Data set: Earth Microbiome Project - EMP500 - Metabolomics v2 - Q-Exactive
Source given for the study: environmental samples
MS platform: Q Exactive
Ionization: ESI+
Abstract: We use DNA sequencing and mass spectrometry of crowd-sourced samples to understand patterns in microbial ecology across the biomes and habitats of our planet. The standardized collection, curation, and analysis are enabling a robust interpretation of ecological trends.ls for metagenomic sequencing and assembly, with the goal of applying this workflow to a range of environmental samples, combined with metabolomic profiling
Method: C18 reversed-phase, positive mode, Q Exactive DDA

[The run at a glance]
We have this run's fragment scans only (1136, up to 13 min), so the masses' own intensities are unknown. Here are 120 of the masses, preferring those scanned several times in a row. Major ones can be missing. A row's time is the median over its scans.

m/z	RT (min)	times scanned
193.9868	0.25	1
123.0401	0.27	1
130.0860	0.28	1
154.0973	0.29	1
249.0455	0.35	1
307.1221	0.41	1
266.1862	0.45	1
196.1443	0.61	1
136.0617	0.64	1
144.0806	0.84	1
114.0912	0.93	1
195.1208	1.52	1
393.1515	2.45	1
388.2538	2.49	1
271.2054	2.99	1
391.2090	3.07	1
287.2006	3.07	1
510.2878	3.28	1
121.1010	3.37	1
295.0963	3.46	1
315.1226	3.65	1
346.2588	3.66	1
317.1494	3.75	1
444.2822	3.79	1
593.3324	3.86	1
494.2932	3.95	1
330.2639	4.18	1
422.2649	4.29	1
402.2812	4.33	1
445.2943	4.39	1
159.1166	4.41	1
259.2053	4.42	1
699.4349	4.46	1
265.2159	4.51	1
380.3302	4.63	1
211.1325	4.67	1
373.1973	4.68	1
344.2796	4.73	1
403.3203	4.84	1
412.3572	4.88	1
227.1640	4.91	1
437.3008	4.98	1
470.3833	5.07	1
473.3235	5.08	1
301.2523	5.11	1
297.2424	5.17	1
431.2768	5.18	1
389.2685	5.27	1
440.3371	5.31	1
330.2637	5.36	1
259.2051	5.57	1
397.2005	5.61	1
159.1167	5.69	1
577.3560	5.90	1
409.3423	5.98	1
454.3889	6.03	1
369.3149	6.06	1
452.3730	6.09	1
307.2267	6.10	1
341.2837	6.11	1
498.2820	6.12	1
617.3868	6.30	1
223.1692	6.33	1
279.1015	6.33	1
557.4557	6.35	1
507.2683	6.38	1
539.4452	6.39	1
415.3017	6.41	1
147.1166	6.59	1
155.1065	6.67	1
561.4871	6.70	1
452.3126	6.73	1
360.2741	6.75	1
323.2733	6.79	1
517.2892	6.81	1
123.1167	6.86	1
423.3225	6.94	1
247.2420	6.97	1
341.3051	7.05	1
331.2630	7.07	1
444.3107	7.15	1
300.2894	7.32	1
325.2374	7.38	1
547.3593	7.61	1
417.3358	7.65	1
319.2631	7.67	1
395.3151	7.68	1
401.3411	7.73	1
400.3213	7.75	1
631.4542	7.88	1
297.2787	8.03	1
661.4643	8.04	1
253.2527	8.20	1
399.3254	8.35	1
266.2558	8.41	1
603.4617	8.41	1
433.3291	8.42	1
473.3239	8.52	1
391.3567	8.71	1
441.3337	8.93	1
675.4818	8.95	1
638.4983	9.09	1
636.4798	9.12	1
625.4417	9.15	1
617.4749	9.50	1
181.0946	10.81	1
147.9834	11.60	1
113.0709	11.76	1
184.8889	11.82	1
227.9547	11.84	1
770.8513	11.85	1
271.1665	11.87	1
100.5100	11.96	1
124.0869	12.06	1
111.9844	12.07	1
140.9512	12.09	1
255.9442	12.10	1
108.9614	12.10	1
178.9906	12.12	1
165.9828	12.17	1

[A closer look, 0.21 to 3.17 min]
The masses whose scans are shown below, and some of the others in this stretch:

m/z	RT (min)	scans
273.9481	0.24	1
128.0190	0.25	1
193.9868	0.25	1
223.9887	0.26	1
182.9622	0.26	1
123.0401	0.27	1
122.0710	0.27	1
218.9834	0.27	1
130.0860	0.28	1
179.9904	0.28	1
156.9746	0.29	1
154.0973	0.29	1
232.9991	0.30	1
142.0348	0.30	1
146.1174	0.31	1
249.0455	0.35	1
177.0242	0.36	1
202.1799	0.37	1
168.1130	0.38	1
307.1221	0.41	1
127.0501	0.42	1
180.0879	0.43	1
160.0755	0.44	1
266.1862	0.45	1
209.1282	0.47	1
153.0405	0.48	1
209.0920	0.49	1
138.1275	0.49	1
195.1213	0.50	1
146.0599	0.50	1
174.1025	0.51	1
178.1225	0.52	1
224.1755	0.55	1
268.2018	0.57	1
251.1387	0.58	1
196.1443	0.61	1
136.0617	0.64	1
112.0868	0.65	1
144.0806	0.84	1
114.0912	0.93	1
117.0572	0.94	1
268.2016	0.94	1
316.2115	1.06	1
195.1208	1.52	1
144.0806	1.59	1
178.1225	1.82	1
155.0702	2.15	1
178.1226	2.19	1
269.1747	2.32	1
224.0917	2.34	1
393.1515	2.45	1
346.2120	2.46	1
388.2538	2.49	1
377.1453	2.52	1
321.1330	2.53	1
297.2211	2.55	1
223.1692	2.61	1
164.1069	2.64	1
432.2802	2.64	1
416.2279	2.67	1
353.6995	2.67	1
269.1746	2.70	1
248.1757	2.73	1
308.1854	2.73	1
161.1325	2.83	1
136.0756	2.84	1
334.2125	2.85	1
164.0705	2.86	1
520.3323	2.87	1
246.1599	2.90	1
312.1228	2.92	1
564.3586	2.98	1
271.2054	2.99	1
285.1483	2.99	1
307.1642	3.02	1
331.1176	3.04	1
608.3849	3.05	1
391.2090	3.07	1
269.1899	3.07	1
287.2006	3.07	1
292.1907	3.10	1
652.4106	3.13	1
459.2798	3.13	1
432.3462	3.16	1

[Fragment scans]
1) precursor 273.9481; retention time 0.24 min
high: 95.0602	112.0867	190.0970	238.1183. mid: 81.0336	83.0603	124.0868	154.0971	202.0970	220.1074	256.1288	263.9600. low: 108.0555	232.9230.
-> No confident formula. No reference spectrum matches.

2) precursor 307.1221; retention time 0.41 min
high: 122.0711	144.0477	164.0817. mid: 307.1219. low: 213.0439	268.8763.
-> Ion C14H19N4O2S+, likely [M]+ of C14H19N4O2S; structure open.
Candidates for C14H19N4O2S [M]+, with the chance of each:
  CC(=O)Nc1nc(C)ncc1C[n+]1csc(CCO)c1C (in silico), p=0.20
  CC(=O)OCCc1sc[n+](Cc2cnc(C)nc2N)c1C, p=0.09
  CC(=O)Nc1ccc(C[n+]2csc(CCO)c2C)c(N)n1, p=0.03
  none of these, p=0.68

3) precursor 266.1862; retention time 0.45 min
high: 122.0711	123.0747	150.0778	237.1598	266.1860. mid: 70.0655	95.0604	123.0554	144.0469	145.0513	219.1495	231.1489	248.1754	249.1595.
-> Losses from the precursor: NH3 to 249.1595, H2O to 248.1754, H2O + NH3 to 231.1489. Best ion formula, uncertain: C14H24N3O2+.

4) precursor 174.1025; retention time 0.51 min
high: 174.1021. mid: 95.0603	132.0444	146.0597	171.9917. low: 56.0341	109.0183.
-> Best ion formula, uncertain: C10H12N3+.

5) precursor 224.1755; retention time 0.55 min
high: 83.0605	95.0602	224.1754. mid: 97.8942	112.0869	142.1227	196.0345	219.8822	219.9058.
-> Ion C12H22N3O+, likely [M+H]+ of C12H21N3O; structure open.

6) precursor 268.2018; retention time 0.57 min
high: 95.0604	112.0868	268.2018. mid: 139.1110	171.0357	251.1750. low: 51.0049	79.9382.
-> Ion C14H26N3O2+, likely [M+H]+ of C14H25N3O2; structure open.

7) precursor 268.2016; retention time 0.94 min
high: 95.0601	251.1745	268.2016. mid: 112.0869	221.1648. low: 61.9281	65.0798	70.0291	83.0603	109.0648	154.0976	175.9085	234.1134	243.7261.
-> Ion C14H26N3O2+, likely [M+H]+ of C14H25N3O2; structure open.

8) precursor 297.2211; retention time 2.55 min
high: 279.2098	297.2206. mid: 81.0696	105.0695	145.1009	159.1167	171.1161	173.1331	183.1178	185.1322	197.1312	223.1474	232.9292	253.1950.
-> Composition C21H29O+; not identified further.
Candidates, with the chance of each:
  CC(=O)C1CCC2C3=CC=C4C=CCCC4(C)C3CCC12C as [M+H]+, p=0.09
  17alpha-hydroxypregnenolone, CC(=O)C1(O)CCC2C3CC=C4CC(O)CCC4(C)C3CCC21C as [M+H-2H2O]+, p=0.09
  none of these, p=0.82

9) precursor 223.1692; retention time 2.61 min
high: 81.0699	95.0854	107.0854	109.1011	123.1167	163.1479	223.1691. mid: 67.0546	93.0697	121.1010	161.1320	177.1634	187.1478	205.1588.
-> Composition C14H23O2+; not identified further.

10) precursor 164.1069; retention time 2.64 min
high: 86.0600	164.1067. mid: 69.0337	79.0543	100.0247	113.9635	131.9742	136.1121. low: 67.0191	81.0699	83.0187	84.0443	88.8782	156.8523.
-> Composition C10H14NO+; not identified further.

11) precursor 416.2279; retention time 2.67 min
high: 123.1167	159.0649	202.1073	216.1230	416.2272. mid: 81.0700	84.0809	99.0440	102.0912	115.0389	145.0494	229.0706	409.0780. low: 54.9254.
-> Composition C20H34NO8+; not identified further.

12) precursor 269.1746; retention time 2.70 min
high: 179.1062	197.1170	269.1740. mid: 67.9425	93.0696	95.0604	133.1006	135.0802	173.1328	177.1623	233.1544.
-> Composition C15H25O4+; not identified further.

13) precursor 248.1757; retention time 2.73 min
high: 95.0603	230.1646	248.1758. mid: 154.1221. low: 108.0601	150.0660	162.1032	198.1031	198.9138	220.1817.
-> Ion C14H22N3O+, likely [M+H]+ of C14H21N3O; structure open.

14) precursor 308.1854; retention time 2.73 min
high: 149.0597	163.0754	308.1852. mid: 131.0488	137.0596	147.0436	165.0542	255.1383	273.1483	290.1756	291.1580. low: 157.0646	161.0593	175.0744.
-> Composition C17H26NO4+; not identified further.

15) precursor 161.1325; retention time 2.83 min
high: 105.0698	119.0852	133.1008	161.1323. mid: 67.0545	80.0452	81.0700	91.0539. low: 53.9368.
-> Composition C12H17+; not identified further.

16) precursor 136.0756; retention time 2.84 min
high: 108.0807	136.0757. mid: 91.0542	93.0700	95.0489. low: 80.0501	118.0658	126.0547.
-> Composition C8H10NO+; not identified further.

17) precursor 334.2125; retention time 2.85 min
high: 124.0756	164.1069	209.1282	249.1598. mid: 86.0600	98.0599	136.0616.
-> Ion C18H28N3O3+, likely [M+H]+ of C18H27N3O3; structure open.
Candidates for C18H27N3O3 [M+H]+, with the chance of each:
  O=C1CCCN1C=CCC(CCN1CCCC1=O)N1CCCC1=O (in silico), p=0.07
  O=C1CCCN1C1CC(N2CCCC2=O)CC(N2CCCC2=O)C1 (in silico), p=0.03
  none of these, p=0.90

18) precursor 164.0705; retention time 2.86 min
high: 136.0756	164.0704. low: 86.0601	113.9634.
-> Composition C9H10NO2+; not identified further.

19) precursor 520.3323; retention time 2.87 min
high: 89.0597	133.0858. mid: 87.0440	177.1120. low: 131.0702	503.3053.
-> Neutral formula C22H46O12 ([M+NH4]+); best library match undecaethylene glycol, SMILES OCCOCCOCCOCCOCCOCCOCCOCCOCCOCCOCCO.

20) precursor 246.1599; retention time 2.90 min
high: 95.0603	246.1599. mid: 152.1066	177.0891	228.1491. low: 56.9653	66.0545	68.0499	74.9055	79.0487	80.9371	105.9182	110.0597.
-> Composition C14H20N3O+; not identified further.

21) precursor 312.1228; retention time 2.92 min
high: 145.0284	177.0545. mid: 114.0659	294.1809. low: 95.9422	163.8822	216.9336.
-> Composition C18H18NO4+; not identified further.

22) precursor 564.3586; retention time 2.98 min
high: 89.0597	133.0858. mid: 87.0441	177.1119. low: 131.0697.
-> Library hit: dodecaethylene glycol; C24H50O13; [M+NH4]+; O(CCOCCOCCOCCOCCO)CCOCCOCCOCCOCCOCCOCCO. Isomers are not excluded.

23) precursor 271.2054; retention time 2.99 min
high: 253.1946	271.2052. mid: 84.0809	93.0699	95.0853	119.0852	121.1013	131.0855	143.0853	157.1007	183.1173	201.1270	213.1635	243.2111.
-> Formula only (level 4): ion C19H27O+; adduct uncertain.

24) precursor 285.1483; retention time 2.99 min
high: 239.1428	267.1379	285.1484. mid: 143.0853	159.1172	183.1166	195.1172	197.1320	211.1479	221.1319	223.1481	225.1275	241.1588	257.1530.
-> Composition C18H21O3+; not identified further.

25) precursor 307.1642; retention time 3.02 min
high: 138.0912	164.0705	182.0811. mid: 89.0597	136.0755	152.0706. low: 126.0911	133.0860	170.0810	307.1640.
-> Composition C16H23N2O4+; not identified further.

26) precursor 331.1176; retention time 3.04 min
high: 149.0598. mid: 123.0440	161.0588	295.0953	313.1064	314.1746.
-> Ion C18H19O6+, likely [M+H]+ of C18H18O6; structure open.
Candidates for C18H18O6 [M+H]+, with the chance of each:
  3,4-bis[(3,4-dihydroxyphenyl)methyl]oxolan-2-one, O=C1OCC(Cc2ccc(O)c(O)c2)C1Cc1ccc(O)c(O)c1, p=0.13
  O=C1OCC(Cc2cc(O)cc(O)c2)C1Cc1cc(O)cc(O)c1 (in silico), p=0.06
  none of these, p=0.81

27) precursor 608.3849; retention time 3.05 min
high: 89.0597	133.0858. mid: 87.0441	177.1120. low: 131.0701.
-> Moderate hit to HO-PEG13-OH, OCCOCCOCCOCCOCCOCCOCCOCCOCCOCCOCCOCCOCCO; C26H54O14 as [M+NH4]+. The formula is firmer than the structure.

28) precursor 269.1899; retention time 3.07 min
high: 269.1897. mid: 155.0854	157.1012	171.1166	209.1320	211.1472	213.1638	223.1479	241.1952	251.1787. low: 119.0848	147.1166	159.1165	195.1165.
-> Composition C19H25O+; not identified further.

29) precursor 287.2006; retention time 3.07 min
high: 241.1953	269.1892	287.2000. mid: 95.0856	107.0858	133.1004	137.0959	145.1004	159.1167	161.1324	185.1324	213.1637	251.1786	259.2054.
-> Composition C19H27O2+; not identified further.

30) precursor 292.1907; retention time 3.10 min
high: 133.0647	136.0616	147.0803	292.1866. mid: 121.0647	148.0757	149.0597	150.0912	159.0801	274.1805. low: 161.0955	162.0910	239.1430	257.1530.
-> Losses from the precursor: H2O to 274.1805. By mass alone: 159.0801 C11H11O+, 150.0912 C9H12NO+, 121.0647 C8H9O+. No confident formula. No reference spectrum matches.

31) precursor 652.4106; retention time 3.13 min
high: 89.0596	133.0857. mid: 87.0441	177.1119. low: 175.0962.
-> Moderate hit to HO-PEG14-OH, OCCOCCOCCOCCOCCOCCOCCOCCOCCOCCOCCOCCOCCOCCO; C28H58O15 as [M+NH4]+. The formula is firmer than the structure.

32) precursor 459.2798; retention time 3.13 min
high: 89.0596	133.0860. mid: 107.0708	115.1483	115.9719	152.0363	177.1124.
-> C20H42O11, seen as [M+H]+; assigned to decaethylene glycol, OCCOCCOCCOCCOCCOCCOCCOCCOCCOCCO. Class: Organooxygen compounds.
Candidates for C20H42O11 [M+H]+, with the chance of each:
  decaethylene glycol, OCCOCCOCCOCCOCCOCCOCCOCCOCCOCCO, p=0.90
  none of these, p=0.10

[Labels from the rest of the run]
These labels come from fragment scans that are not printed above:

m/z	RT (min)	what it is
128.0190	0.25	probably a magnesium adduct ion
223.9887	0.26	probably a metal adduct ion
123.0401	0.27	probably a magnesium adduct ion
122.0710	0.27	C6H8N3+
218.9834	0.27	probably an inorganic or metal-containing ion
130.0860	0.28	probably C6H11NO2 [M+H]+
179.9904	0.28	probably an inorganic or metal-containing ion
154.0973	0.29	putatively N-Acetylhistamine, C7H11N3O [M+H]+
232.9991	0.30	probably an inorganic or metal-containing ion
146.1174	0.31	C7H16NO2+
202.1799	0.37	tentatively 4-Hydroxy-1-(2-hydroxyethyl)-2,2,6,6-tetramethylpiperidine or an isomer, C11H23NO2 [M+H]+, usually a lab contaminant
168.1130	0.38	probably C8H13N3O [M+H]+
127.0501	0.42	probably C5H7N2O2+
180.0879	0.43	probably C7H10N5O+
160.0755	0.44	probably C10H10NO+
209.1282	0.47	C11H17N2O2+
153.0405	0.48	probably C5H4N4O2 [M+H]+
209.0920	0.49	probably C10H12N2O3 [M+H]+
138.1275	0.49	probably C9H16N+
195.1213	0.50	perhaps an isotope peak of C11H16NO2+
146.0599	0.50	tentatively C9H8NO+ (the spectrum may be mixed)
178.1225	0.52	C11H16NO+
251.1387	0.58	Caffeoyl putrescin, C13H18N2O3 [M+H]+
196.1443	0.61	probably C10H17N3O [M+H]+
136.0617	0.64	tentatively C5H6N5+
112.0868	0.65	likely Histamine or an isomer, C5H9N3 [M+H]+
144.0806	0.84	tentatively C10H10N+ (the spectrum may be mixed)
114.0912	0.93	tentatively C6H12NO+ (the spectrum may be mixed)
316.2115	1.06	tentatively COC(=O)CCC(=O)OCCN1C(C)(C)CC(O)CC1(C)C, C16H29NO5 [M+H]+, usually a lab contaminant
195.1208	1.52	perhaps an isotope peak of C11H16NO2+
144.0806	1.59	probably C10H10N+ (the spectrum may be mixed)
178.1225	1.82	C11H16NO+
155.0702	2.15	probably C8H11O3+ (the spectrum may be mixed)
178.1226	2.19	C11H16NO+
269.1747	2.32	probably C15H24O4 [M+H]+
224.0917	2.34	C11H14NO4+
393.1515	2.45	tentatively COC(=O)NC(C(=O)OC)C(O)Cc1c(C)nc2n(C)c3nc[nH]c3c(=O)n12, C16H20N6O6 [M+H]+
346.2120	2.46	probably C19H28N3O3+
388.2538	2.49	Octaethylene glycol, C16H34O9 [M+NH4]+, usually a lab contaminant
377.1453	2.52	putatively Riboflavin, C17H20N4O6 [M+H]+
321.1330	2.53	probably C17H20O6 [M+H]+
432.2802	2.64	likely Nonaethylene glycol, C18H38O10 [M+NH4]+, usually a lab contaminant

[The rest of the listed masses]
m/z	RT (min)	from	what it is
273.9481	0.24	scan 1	not assigned
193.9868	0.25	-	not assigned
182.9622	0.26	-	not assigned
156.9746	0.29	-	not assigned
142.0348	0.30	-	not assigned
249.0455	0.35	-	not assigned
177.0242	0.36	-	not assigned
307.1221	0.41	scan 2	probably C14H19N4O2S [M]+
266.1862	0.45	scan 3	tentatively C14H24N3O2+
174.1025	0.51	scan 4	tentatively C10H12N3+
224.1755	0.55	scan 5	probably C12H21N3O [M+H]+
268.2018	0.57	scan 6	probably C14H25N3O2 [M+H]+
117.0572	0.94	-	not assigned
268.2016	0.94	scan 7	probably C14H25N3O2 [M+H]+
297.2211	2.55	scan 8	C21H29O+
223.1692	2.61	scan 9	C14H23O2+
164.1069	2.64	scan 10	C10H14NO+
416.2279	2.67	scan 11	C20H34NO8+
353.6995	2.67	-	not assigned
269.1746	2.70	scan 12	C15H25O4+
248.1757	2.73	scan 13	probably C14H21N3O [M+H]+
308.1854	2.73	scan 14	C17H26NO4+
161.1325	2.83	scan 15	C12H17+
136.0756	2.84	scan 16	C8H10NO+
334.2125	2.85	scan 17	probably C18H27N3O3 [M+H]+
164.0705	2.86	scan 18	C9H10NO2+
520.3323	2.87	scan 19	putatively undecaethylene glycol, C22H46O12 [M+NH4]+, usually a lab contaminant
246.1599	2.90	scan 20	C14H20N3O+
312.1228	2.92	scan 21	C18H18NO4+
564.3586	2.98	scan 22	putatively dodecaethylene glycol, C24H50O13 [M+NH4]+, usually a lab contaminant
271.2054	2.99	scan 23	C19H27O+
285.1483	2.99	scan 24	C18H21O3+
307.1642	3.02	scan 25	C16H23N2O4+
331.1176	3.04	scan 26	probably C18H18O6 [M+H]+
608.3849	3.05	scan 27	tentatively HO-PEG13-OH or an isomer, C26H54O14 [M+NH4]+, usually a lab contaminant
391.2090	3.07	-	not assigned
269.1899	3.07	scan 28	C19H25O+
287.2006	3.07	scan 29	C19H27O2+
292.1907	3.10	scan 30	not assigned
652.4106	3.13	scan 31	tentatively HO-PEG14-OH or an isomer, C28H58O15 [M+NH4]+, usually a lab contaminant
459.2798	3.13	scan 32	decaethylene glycol, C20H42O11 [M+H]+, usually a lab contaminant
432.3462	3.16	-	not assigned